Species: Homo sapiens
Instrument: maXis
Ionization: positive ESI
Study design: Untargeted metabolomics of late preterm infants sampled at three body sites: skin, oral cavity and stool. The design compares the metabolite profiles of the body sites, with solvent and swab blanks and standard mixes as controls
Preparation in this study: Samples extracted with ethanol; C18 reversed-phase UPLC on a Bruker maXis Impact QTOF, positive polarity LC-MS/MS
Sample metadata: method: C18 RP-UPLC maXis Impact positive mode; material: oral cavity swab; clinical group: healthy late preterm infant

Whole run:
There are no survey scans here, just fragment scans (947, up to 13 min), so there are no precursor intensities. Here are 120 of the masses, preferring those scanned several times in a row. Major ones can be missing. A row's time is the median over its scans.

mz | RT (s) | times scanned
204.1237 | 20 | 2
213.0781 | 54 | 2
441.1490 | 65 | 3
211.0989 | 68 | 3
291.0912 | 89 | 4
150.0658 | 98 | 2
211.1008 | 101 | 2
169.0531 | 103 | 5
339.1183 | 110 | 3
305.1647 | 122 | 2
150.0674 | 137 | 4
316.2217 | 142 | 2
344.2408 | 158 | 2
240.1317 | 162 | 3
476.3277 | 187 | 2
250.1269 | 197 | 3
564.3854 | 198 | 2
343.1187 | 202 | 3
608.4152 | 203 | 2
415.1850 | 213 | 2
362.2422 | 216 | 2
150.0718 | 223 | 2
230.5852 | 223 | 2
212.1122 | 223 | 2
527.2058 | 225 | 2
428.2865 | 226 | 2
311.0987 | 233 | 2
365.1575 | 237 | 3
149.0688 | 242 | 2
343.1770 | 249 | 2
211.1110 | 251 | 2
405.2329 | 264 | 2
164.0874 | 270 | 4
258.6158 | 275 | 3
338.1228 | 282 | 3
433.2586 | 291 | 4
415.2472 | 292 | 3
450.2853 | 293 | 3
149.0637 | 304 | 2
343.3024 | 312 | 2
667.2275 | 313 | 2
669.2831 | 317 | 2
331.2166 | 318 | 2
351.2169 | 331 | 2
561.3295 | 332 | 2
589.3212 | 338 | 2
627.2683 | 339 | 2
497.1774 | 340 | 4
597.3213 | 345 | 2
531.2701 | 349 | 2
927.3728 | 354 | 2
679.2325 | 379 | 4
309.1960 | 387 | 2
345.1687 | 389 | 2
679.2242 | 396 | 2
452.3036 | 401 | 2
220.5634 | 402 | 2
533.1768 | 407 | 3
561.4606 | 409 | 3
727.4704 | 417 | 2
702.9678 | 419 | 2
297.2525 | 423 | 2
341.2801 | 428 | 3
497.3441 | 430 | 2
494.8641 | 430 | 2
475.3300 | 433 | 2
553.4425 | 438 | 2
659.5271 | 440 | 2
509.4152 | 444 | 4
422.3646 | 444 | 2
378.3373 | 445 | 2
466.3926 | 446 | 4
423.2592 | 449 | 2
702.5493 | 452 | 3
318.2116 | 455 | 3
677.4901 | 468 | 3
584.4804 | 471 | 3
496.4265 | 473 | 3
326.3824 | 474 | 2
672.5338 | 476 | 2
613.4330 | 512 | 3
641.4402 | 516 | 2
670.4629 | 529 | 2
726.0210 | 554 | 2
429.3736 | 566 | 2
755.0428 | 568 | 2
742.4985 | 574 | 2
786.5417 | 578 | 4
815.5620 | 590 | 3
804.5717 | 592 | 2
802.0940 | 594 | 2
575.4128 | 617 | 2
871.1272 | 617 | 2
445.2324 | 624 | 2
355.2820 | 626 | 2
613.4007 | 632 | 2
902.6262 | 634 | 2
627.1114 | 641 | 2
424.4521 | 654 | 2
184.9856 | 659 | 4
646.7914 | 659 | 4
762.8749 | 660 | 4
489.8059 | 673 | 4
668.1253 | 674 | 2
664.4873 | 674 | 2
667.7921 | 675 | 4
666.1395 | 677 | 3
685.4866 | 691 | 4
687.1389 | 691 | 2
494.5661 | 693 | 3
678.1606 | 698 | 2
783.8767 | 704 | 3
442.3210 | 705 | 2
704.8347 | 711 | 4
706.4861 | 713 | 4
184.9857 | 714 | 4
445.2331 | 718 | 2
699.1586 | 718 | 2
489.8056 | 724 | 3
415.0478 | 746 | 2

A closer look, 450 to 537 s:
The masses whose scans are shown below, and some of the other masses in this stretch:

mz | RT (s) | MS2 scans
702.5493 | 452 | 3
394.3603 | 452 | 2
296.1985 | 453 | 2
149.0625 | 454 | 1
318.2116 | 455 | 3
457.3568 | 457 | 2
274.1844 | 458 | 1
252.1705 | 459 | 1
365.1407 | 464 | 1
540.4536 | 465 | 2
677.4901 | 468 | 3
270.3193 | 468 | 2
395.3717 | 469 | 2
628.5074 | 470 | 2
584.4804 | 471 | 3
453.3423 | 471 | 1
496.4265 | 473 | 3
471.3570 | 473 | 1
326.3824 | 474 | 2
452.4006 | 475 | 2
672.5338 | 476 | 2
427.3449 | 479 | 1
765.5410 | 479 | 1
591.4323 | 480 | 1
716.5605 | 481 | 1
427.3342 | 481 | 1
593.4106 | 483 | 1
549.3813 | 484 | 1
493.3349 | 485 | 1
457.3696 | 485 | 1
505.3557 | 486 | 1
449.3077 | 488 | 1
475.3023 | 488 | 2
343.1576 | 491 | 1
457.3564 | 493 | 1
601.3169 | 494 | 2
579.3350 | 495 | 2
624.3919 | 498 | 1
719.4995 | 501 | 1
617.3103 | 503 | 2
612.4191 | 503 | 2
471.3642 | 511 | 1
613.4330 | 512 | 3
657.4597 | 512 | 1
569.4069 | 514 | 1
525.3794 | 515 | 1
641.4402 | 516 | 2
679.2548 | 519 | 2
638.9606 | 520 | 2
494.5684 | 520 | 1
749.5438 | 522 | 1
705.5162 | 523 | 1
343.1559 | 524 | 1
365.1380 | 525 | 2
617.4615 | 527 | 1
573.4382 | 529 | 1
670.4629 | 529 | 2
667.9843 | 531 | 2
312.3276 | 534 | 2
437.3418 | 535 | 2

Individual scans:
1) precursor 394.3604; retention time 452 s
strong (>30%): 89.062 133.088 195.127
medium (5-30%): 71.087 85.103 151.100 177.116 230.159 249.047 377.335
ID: Losses from the precursor: NH3 to 377.335. Small ions: 71.087 C5H11+.

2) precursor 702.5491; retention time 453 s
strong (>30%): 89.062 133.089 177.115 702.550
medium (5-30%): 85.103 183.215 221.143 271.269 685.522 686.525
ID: Losses from the precursor: NH3 to 685.522. Small ions: 89.062 C4H9O2+.

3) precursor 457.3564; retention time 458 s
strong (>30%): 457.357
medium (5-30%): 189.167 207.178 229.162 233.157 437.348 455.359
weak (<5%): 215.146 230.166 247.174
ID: Losses from the precursor: HF to 437.348.

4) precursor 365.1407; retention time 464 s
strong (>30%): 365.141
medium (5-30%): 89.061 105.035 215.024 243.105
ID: Tentatively Di(propylene glycol) dibenzoate, CC(COCC(C)OC(=O)c1ccccc1)OC(=O)c1ccccc1 or a related isomer (C20H22O5, [M+Na]+). A better scan would help confirm this.
Chance of each structure for C20H22O5 [M+Na]+:
  0.10 Di(propylene glycol) dibenzoate, CC(COCC(C)OC(=O)c1ccccc1)OC(=O)c1ccccc1
  0.05 3-(3-benzoyloxypropoxy)propyl benzoate, O=C(OCCCOCCCOC(=O)c1ccccc1)c1ccccc1
  0.04 2-(2-benzoyloxypropoxy)propyl benzoate, CC(COC(=O)c1ccccc1)OCC(C)OC(=O)c1ccccc1
  0.03 [2-(benzoyloxymethyl)-2-(hydroxymethyl)butyl] benzoate, CCC(CO)(COC(=O)c1ccccc1)COC(=O)c1ccccc1
  0.78 something else
Peak assignments:
  m/z 243.105 C15H15O3+
  m/z 105.035 C7H5O+

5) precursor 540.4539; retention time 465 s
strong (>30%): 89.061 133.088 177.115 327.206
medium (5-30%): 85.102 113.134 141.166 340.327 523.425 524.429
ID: Ion formula probably C28H62NO8+. A better scan would help confirm this.
Peak assignments:
  m/z 523.425 C28H59O8+ (NH3 lost)
  m/z 141.166 C10H21+
  m/z 113.134 C8H17+
  m/z 85.102 C6H13+

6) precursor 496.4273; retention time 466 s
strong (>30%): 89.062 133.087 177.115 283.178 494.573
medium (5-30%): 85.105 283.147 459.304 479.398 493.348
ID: Ion formula probably C26H58NO7+. A better scan would help confirm this.
Peak assignments:
  m/z 479.398 C26H55O7+ (NH3 lost)
  m/z 283.178 C12H27O7+

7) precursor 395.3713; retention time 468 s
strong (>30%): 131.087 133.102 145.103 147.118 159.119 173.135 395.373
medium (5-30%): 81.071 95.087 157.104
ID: Ion formula probably C29H47+. Class: Steroids and steroid derivatives. A better scan would help confirm this.
Peak assignments:
  m/z 395.373 precursor
  m/z 159.119 C12H15+
  m/z 147.118 C11H15+
  m/z 145.103 C11H13+
  m/z 133.102 C10H13+
  m/z 131.087 C10H11+
  m/z 95.087 C7H11+
  m/z 81.071 C6H9+

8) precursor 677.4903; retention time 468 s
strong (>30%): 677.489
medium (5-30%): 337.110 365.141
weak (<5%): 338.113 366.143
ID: Ion formula probably C34H70NaO11+. Another ion of the same compound would help confirm this.

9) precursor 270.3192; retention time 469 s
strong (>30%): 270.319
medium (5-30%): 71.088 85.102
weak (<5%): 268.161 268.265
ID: The ion is C18H40N+. A better scan would help confirm this.

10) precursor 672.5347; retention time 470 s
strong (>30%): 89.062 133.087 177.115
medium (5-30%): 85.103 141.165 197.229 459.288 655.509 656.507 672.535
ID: Ion formula probably C34H74NO11+. A better scan would help confirm this.
Peak assignments:
  m/z 672.535 precursor
  m/z 141.165 C10H21+
  m/z 133.087 C6H13O3+
  m/z 85.103 C6H13+

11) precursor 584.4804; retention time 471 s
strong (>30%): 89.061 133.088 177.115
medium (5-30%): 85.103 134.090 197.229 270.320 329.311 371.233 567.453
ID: Ion formula probably C30H66NO9+. A better scan would help confirm this.
Peak assignments:
  m/z 567.453 C30H63O9+ (NH3 lost)
  m/z 133.088 C6H13O3+
  m/z 89.061 C4H9O2+
  m/z 85.103 C6H13+

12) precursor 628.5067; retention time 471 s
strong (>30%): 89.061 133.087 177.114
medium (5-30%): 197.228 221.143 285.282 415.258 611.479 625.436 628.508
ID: Losses from the precursor: NH3 to 611.479. Small ions: 89.061 C4H9O2+.

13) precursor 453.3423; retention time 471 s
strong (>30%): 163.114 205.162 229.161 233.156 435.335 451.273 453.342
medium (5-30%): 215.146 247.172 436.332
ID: Losses from the precursor: H2O to 435.335.

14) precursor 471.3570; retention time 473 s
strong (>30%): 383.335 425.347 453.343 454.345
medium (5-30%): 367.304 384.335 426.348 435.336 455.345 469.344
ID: Ion formula probably C29H47N2O3+. A better scan would help confirm this.
Peak assignments:
  m/z 453.343 C29H45N2O2+ (H2O lost)
  m/z 435.336 C29H43N2O+ (2 H2O lost)
  m/z 383.335 C27H43O+ (C2H4N2O2 lost)
  m/z 367.304 C26H39O+

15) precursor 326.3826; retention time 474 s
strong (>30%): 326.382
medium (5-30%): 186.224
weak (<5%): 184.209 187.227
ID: Tentatively Didecyl-dimethylammonium, CCCCCCCCCC[N+](C)(C)CCCCCCCCCC or a related isomer (C22H48N, [M]+). Class: Organonitrogen compounds. A better scan would help confirm this.
Peak assignments:
  m/z 326.382 precursor
  m/z 186.224 C12H28N+

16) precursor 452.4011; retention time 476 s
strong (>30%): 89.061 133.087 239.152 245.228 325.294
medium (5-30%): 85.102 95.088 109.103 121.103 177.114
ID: Small ions: 121.103 C9H13+, 109.103 C8H13+, 95.088 C7H11+, 89.061 C4H9O2+, 85.102 C6H13+.

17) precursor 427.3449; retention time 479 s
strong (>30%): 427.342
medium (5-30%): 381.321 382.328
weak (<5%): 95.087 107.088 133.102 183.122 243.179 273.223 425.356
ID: Small ions: 107.088 C8H11+, 95.087 C7H11+.

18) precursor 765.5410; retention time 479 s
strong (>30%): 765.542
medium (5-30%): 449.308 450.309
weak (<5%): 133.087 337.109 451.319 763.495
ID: Ion formula probably C42H79NaO8P+. Another ion of the same compound would help confirm this.

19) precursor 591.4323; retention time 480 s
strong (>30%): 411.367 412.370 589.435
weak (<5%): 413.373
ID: Likely formula C35H58O7 ([M+H]+, ion C35H59O7+). A better scan would help confirm this.
Chance of each structure for C35H58O7 [M+H]+:
  0.34 CCC(CCC(C)C1CCC2C3C(=O)C=C4CC(OC5OC(CO)C(O)C(O)C5O)CCC4(C)C3CCC12C)C(C)C
  0.66 something else
Peak assignments:
  m/z 411.367 C29H47O+

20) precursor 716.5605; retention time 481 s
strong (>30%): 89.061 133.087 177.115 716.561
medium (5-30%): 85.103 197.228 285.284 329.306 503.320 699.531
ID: Ion formula probably C36H78NO12+.
Peak assignments:
  m/z 716.561 precursor
  m/z 699.531 C36H75O12+ (NH3 lost)
  m/z 329.306 C20H41O3+
  m/z 197.228 C14H29+
  m/z 133.087 C6H13O3+
  m/z 89.061 C4H9O2+

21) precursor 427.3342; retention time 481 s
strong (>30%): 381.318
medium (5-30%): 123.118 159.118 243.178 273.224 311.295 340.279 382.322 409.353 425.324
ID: Small ions: 123.118 C9H15+. Ranked ion formulas (unconfirmed): C27H43N2O2+, score 0.12.

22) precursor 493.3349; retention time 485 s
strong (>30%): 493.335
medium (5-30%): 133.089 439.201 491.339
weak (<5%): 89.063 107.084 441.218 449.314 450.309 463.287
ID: Ion formula probably C29H46N2NaO3+. Another ion of the same compound would help confirm this.

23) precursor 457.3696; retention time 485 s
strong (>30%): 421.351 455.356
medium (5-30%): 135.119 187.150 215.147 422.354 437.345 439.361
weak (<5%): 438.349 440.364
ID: Losses from the precursor: H2O to 439.361, 2 H2O to 421.351. Ranked ion formulas (unconfirmed): C30H49O3+, score 0.87. Assuming C30H49O3+: assigned ions: 439.361 C30H47O2+, 421.351 C30H45O+, 187.150 C14H19+, 135.119 C10H15+.

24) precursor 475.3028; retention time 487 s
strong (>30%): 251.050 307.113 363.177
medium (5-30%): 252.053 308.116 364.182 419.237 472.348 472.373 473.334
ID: Likely formula C28H43O4P ([M+H]+, ion C28H44O4P+). Class: Organic phosphoric acids and derivatives.
Peak assignments:
  m/z 419.237 C24H36O4P+ (C4H8 lost)
  m/z 363.177 C20H28O4P+
  m/z 307.113 C16H20O4P+

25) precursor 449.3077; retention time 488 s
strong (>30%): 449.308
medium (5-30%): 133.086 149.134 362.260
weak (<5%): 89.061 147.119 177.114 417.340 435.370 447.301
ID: Ion formula probably C28H42NaO3+. Another ion of the same compound would help confirm this.
Peak assignments:
  m/z 149.134 C11H17+

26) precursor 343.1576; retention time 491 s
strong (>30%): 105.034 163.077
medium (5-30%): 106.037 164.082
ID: Tentatively Di(propylene glycol) dibenzoate, CC(COCC(C)OC(=O)c1ccccc1)OC(=O)c1ccccc1 (C20H22O5, [M+H]+). Class: Benzene and substituted derivatives.
Chance of each structure for C20H22O5 [M+H]+:
  0.61 Di(propylene glycol) dibenzoate, CC(COCC(C)OC(=O)c1ccccc1)OC(=O)c1ccccc1
  0.11 2-(2-benzoyloxypropoxy)propyl benzoate, CC(COC(=O)c1ccccc1)OCC(C)OC(=O)c1ccccc1
  0.10 3-(3-benzoyloxypropoxy)propyl benzoate, O=C(OCCCOCCCOC(=O)c1ccccc1)c1ccccc1
  0.09 2-(1-benzoyloxypropan-2-yloxy)propyl benzoate, CC(COC(=O)c1ccccc1)OC(C)COC(=O)c1ccccc1
  0.09 something else
Peak assignments:
  m/z 163.077 C10H11O2+
  m/z 105.034 C7H5O+

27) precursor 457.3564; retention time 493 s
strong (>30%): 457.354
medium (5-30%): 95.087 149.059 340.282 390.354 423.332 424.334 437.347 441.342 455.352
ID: Ion formula probably C30H47O3+. The selected precursor is its M+2 isotope peak.

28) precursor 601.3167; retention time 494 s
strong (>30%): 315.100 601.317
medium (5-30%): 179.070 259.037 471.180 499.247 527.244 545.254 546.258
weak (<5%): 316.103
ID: Likely formula C28H51O10P ([M+Na]+, ion C28H51NaO10P+). A better scan would help confirm this.
Peak assignments:
  m/z 601.317 precursor
  m/z 545.254 C24H43NaO10P+ (C4H8 lost)
  m/z 527.244 C24H41NaO9P+ (C4H10O lost)
  m/z 471.180 C20H33NaO9P+

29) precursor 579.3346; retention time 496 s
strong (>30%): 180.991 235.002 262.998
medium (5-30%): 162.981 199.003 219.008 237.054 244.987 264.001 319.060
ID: Elutes with scan 28, and the two masses fit one molecule, C28H51O10P, as [M+Na]+ there and [M+H]+ here. So this ion is probably C28H52O10P+.

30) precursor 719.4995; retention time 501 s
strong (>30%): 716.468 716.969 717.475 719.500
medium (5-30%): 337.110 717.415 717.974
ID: Ion formula probably C36H72NaO12+.

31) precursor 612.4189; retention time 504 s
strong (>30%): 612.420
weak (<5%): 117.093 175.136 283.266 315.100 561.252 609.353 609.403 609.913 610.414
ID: Unassigned.

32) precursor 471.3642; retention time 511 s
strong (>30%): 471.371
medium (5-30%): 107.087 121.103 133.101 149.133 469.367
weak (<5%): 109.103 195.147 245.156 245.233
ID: Small ions: 121.103 C9H13+, 107.087 C8H11+.

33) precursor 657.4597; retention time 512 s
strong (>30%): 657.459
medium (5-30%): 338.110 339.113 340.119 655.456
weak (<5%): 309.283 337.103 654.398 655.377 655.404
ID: Ion formula probably C34H66NaO10+. A better scan would help confirm this.

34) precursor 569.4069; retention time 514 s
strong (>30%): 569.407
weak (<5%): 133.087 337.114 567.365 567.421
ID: Ion formula probably C30H58NaO8+. Another ion of the same compound would help confirm this.

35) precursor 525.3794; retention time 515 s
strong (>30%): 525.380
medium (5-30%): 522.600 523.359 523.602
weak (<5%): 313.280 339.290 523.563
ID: Ion formula probably C28H54NaO7+. A better scan would help confirm this.

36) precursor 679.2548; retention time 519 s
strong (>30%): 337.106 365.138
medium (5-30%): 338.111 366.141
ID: Ranked ion formulas (unconfirmed): C40H39O10+, score 0.13.

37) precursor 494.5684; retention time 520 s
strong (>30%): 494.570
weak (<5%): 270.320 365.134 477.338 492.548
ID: Ion formula probably C34H72N+.

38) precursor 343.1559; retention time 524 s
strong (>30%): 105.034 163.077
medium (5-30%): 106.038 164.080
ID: Tentatively Di(propylene glycol) dibenzoate, CC(COCC(C)OC(=O)c1ccccc1)OC(=O)c1ccccc1 (C20H22O5, [M+H]+). Class: Benzene and substituted derivatives.
Chance of each structure for C20H22O5 [M+H]+:
  0.61 Di(propylene glycol) dibenzoate, CC(COCC(C)OC(=O)c1ccccc1)OC(=O)c1ccccc1
  0.11 2-(2-benzoyloxypropoxy)propyl benzoate, CC(COC(=O)c1ccccc1)OCC(C)OC(=O)c1ccccc1
  0.10 3-(3-benzoyloxypropoxy)propyl benzoate, O=C(OCCCOCCCOC(=O)c1ccccc1)c1ccccc1
  0.09 2-(1-benzoyloxypropan-2-yloxy)propyl benzoate, CC(COC(=O)c1ccccc1)OC(C)COC(=O)c1ccccc1
  0.09 something else
Peak assignments:
  m/z 163.077 C10H11O2+
  m/z 105.034 C7H5O+

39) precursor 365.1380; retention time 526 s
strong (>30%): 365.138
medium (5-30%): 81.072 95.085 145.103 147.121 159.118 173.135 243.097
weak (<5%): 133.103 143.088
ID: Tentatively Di(propylene glycol) dibenzoate, CC(COCC(C)OC(=O)c1ccccc1)OC(=O)c1ccccc1 (C20H22O5, [M+Na]+). Class: Benzene and substituted derivatives. Another ion of the same compound would help confirm this.
Peak assignments:
  m/z 365.138 precursor
  m/z 243.097 C13H16NaO3+
  m/z 173.135 C13H17+
  m/z 159.118 C12H15+
  m/z 145.103 C11H13+

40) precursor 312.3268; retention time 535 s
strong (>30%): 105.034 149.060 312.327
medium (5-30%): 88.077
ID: The ion is C20H42NO+. A better scan would help confirm this. Some main peaks are unassigned, so the spectrum may be mixed.

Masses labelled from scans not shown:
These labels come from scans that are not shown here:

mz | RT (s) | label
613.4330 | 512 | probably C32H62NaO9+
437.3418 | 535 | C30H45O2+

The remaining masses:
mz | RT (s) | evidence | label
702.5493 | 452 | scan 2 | unknown
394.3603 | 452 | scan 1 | unknown
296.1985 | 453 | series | probably an ethoxylated polymer, one of a series with steps of C2H4O
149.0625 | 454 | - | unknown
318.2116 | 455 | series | probably an ethoxylated polymer, one of a series with steps of C2H4O
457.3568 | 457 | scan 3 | unknown
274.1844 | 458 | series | probably an ethoxylated polymer, one of a series with steps of C2H4O
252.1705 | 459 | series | probably an ethoxylated polymer, one of a series with steps of C2H4O
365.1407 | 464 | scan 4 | tentatively Di(propylene glycol) dibenzoate or an isomer, C20H22O5 [M+Na]+, usually a lab contaminant
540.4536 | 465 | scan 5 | tentatively C28H62NO8+, in a PEG-type series, so probably a contaminant
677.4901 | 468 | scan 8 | tentatively C34H70NaO11+
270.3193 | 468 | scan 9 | probably C18H40N+
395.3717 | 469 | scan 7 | tentatively C29H47+
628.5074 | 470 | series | probably an ethoxylated polymer, one of a series with steps of C2H4O
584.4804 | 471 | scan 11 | tentatively C30H66NO9+, in a PEG-type series, so probably a contaminant
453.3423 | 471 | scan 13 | unknown
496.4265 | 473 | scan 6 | tentatively C26H58NO7+, in a PEG-type series, so probably a contaminant
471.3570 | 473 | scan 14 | tentatively C29H47N2O3+
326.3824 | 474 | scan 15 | tentatively Didecyl-dimethylammonium or an isomer, C22H48N [M]+, usually a lab contaminant
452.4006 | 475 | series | probably an ethoxylated polymer, one of a series with steps of C2H4O
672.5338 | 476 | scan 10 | tentatively C34H74NO11+, in a PEG-type series, so probably a contaminant
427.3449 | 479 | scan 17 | unknown
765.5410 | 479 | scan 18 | tentatively C42H79NaO8P+
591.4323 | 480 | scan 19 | probably C35H58O7 [M+H]+
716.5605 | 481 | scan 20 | tentatively C36H78NO12+, in a PEG-type series, so probably a contaminant
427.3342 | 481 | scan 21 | unknown
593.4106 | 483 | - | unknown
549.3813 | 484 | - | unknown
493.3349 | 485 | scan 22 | tentatively C29H46N2NaO3+
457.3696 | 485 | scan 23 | unknown
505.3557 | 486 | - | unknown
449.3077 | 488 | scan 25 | tentatively C28H42NaO3+
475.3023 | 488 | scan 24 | probably C28H43O4P [M+H]+
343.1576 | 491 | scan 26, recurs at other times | tentatively Di(propylene glycol) dibenzoate, C20H22O5 [M+H]+, usually a lab contaminant (perhaps background, or a peak's tail)
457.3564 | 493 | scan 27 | perhaps an isotope peak of C30H47O3+
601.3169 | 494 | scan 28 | probably C28H51O10P [M+Na]+
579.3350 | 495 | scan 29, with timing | probably [M+H]+ of the molecule that gives 601.3169 (C28H51O10P)
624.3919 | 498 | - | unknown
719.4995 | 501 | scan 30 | tentatively C36H72NaO12+
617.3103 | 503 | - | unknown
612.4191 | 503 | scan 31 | unknown
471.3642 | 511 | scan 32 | unknown
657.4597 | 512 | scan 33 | tentatively C34H66NaO10+
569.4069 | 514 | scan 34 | tentatively C30H58NaO8+
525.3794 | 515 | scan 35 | tentatively C28H54NaO7+
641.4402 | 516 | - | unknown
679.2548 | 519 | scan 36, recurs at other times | unknown (perhaps background, or a peak's tail)
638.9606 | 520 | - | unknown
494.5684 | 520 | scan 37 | tentatively C34H72N+
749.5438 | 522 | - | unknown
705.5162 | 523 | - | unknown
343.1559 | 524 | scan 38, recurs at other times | tentatively Di(propylene glycol) dibenzoate, C20H22O5 [M+H]+, usually a lab contaminant (perhaps background, or a peak's tail)
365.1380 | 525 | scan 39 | tentatively Di(propylene glycol) dibenzoate, C20H22O5 [M+Na]+, usually a lab contaminant
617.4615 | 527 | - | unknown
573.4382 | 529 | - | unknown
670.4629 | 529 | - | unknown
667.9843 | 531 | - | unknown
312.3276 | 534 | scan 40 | probably C20H42NO+ (the spectrum may be mixed)

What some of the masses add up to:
- At 494 s, 2 masses probably come from one molecule, C28H51O10P: 601.3169 [M+Na]+ and 579.3350 [M+H]+.